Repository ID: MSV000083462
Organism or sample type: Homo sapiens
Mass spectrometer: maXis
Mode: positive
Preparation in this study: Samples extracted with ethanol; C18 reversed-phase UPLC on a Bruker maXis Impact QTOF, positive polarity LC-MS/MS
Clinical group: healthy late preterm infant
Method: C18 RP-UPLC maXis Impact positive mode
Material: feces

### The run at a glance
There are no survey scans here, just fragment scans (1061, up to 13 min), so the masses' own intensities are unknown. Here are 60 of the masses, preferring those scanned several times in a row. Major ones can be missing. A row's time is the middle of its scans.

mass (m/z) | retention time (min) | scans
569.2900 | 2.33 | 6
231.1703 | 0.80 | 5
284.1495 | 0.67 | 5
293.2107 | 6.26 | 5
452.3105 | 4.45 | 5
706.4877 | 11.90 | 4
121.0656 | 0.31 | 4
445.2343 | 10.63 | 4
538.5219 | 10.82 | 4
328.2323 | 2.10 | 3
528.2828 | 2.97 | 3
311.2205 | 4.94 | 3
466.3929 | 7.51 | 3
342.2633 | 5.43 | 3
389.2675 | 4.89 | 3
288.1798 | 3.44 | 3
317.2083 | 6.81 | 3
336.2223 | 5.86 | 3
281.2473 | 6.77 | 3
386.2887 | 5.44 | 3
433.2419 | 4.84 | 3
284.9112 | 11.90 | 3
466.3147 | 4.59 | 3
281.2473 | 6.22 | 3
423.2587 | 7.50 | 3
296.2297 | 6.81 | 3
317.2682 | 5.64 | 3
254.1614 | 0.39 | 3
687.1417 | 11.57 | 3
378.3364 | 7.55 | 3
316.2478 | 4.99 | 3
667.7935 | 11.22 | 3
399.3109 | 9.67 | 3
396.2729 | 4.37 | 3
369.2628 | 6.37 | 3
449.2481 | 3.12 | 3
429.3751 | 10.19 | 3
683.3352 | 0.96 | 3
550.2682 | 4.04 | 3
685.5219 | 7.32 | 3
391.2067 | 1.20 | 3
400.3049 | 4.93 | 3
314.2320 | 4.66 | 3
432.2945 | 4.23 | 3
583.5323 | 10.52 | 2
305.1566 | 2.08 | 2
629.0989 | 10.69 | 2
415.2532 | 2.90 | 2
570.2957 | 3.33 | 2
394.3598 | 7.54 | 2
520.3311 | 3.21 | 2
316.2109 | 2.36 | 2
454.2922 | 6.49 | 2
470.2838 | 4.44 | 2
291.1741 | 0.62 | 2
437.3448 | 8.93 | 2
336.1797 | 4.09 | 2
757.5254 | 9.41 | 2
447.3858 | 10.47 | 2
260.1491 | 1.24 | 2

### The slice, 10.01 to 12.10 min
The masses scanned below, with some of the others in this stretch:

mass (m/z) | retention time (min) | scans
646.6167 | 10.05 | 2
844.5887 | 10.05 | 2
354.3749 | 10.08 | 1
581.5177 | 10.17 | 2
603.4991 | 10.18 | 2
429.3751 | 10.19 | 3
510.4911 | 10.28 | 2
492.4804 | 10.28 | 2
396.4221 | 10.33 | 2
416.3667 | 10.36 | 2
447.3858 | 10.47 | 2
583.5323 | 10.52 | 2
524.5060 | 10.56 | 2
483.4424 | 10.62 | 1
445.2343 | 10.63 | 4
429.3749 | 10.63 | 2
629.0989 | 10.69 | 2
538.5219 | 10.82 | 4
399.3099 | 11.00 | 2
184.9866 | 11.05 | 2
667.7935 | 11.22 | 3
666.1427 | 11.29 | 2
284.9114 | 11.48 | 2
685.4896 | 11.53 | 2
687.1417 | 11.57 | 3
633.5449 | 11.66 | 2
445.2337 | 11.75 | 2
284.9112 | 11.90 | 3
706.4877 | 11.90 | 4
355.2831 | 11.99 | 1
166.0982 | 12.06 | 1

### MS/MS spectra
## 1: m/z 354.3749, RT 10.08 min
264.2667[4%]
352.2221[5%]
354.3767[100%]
The ion is C23H48NO+. This scan alone may not settle the call.

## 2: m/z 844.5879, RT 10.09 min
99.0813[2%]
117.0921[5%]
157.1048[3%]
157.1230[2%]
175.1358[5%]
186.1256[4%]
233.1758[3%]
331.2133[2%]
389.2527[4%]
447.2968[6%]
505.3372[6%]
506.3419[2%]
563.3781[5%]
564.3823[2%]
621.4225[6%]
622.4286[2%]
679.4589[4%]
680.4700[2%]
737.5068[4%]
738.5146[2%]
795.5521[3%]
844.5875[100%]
By mass alone: 117.0921 C6H13O2+, 99.0813 C6H11O+. Formula: undetermined. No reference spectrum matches.

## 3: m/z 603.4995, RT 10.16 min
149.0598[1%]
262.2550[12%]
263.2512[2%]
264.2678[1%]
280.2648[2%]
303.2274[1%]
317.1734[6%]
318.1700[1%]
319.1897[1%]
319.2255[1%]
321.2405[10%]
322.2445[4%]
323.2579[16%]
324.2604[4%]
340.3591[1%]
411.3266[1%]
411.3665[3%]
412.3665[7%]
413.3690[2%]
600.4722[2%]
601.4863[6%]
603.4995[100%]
Tentative composition C36H68NaO5+. This ion alone may not settle the call. Confidence 0.56.
Peaks:
  m/z 149.0598 C9H9O2+
  m/z 321.2405 C18H34NaO3+
  m/z 603.4995 precursor

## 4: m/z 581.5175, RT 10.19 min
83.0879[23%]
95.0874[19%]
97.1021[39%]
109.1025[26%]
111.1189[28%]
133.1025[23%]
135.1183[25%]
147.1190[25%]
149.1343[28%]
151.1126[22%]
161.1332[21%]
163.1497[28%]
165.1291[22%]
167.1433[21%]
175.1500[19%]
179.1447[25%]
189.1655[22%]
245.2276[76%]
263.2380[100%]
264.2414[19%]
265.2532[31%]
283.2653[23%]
Tentative composition C36H69O5+. Confidence 0.72.
Peaks:
  m/z 97.1021 C7H13+
  m/z 109.1025 C8H13+
  m/z 133.1025 C10H13+
  m/z 135.1183 C10H15+
  m/z 151.1126 C10H15O+
  m/z 161.1332 C12H17+
  m/z 163.1497 C12H19+
  m/z 165.1291 C11H17O+
  m/z 167.1433 C11H19O+
  m/z 175.1500 C13H19+
  m/z 179.1447 C12H19O+
  m/z 189.1655 C14H21+
  m/z 245.2276 C18H29+
  m/z 263.2380 C18H31O+
  m/z 265.2532 C18H33O+
  m/z 283.2653 C18H35O2+

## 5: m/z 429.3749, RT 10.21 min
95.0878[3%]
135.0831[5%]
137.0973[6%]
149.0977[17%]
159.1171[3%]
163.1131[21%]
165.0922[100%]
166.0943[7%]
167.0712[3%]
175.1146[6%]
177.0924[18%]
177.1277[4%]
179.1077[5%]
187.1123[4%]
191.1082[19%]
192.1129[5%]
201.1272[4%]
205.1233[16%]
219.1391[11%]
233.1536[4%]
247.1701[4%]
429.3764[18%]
The ion is C29H49O2+. Confidence 0.99.
Chance of each structure:
  Cc1c(C)c2c(c(C)c1O)C=CC(C)(CCCC(C)CCCC(C)CCCC(C)C)O2 as [M+H]+, p=12%
  Tocopherylquinone, CC1=C(C)C(=O)C(CCC(C)(O)CCCC(C)CCCC(C)CCCC(C)C)=C(C)C1=O as [M+H-H2O]+, p=9%
  Cc1c(C)c2c(c(C)c1O)CCC(C)(CCCC(C)CCCC(C)CCCC(C)(C)O)O2 as [M+H-H2O]+, p=4%
  13-hydroxy-alpha-tocopherol, Cc1c(C)c2c(c(C)c1O)CCC(C)(CCCC(C)CCCC(C)CCCC(C)CO)O2 as [M+H-H2O]+, p=3%
  other, p=72%
Peaks:
  m/z 137.0973 C9H13O+
  m/z 149.0977 C10H13O+
  m/z 163.1131 C11H15O+
  m/z 165.0922 C10H13O2+
  m/z 177.0924 C11H13O2+
  m/z 179.1077 C11H15O2+
  m/z 187.1123 C13H15O+
  m/z 191.1082 C12H15O2+
  m/z 205.1233 C13H17O2+
  m/z 219.1391 C14H19O2+
  m/z 429.3764 precursor

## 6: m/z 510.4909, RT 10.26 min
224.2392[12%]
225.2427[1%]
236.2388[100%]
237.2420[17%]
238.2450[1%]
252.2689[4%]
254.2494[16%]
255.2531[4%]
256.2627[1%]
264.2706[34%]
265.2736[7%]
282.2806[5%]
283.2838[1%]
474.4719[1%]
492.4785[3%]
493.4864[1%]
Tentatively the lipid Cer 32:1;O2 (C32H63NO3, [M+H]+). Confidence 0.61.
Peaks:
  m/z 224.2392 C15H30N+
  m/z 236.2388 C16H30N+
  m/z 254.2494 C16H32NO+
  m/z 264.2706 C18H34N+
  m/z 282.2806 C18H36NO+

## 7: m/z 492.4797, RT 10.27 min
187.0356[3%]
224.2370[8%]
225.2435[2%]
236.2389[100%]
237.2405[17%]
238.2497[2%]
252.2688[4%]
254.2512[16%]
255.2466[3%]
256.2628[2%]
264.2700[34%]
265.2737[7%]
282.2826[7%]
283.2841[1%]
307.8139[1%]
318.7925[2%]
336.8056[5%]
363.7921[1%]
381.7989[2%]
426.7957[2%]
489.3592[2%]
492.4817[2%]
Elutes with scan 6, and together they fit one molecule, C32H63NO3, as [M+H]+ there and [M+H-H2O]+ here. ceramide; Cer 32:1;O2; C32H63NO3; [M+H-H2O]+. Sum composition; the individual chains are not resolved.
Peaks:
  m/z 224.2370 C15H30N+
  m/z 236.2389 C16H30N+
  m/z 252.2688 C17H34N+
  m/z 264.2700 C18H34N+
  m/z 492.4817 precursor

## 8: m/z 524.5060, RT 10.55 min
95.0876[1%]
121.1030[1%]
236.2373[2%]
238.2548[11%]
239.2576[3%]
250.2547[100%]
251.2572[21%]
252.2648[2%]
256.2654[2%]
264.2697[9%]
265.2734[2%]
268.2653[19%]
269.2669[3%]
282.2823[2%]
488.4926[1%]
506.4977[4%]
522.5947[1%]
C33H66NO3+; most likely C33H65NO3 as [M+H]+. No structure assigned. Confidence 1.00. Class: Sphingolipids.
Peaks:
  m/z 238.2548 C16H32N+
  m/z 250.2547 C17H32N+
  m/z 264.2697 C18H34N+
  m/z 268.2653 C17H34NO+

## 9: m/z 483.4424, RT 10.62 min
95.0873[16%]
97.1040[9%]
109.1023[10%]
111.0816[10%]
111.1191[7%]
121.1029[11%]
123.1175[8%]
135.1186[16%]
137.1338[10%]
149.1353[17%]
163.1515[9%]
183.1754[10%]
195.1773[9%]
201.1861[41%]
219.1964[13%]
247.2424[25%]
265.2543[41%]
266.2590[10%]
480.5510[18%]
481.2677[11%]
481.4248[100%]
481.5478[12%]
C30H59O4+; most likely C30H58O4 as [M+H]+. No structure assigned.

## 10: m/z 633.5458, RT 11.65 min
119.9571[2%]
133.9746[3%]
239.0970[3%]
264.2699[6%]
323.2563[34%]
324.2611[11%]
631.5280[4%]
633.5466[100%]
Tentative composition C40H73O5+. This scan alone may not settle the call.

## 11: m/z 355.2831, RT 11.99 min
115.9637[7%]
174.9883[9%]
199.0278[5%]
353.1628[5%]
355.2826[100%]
Tentative composition C21H39O4+.

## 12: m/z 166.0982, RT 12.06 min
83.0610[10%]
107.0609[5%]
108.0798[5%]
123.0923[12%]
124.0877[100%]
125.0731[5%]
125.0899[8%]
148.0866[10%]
C8H12N3O+; most likely C8H11N3O as [M+H]+. No structure assigned. Confidence 0.97. Class: Organonitrogen compounds.
Chance of each structure for C8H11N3O [M+H]+:
  N-(4,6-dimethylpyrimidin-2-yl)acetamide, CC(=O)Nc1nc(C)cc(C)n1, p=5%
  N-(2,5-dimethylpyrimidin-4-yl)acetamide, CC(=O)Nc1nc(C)ncc1C (in silico), p=5%
  other, p=90%
Peaks:
  m/z 83.0610 C4H7N2+ loss of C4H5NO
  m/z 107.0609 C6H7N2+ loss of C2H5NO
  m/z 123.0923 C7H11N2+ loss of HNCO
  m/z 124.0877 C6H10N3+ loss of C2H2O
  m/z 148.0866 C8H10N3+ loss of H2O

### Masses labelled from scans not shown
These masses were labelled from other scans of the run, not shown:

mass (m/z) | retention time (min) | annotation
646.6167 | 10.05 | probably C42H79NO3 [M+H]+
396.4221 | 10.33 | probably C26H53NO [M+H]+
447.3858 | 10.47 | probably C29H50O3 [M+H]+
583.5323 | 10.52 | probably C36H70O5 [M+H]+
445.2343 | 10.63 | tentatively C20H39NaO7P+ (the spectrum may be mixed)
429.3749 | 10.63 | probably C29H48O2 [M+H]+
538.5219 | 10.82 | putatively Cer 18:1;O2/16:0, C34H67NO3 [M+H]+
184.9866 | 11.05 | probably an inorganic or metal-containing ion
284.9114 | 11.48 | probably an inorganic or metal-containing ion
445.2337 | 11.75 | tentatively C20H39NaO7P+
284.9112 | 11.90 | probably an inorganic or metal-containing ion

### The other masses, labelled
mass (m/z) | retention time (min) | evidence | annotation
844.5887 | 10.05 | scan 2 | unassigned
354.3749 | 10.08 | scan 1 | probably C23H48NO+
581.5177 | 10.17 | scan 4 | tentatively C36H69O5+
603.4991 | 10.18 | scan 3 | tentatively C36H68NaO5+
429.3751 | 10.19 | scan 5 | C29H49O2+
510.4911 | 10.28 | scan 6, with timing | probably [M+H]+ of the molecule that gives 492.4804 (Cer 32:1;O2)
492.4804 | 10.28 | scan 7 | Cer 32:1;O2, C32H63NO3 [M+H-H2O]+
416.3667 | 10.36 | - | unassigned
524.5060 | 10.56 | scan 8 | probably C33H65NO3 [M+H]+
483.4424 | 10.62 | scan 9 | probably C30H58O4 [M+H]+
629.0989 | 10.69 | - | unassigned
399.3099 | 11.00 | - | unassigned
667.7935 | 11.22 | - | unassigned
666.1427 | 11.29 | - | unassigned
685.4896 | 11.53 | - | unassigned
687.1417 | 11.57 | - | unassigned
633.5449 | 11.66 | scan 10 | tentatively C40H73O5+
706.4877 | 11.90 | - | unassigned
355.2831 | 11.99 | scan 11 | tentatively C21H39O4+
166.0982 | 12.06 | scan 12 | probably C8H11N3O [M+H]+

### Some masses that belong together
- At 10.28 min, 2 masses probably come from one molecule, Cer 32:1;O2 (C32H63NO3): 492.4804 [M+H-H2O]+ and 510.4911 [M+H]+.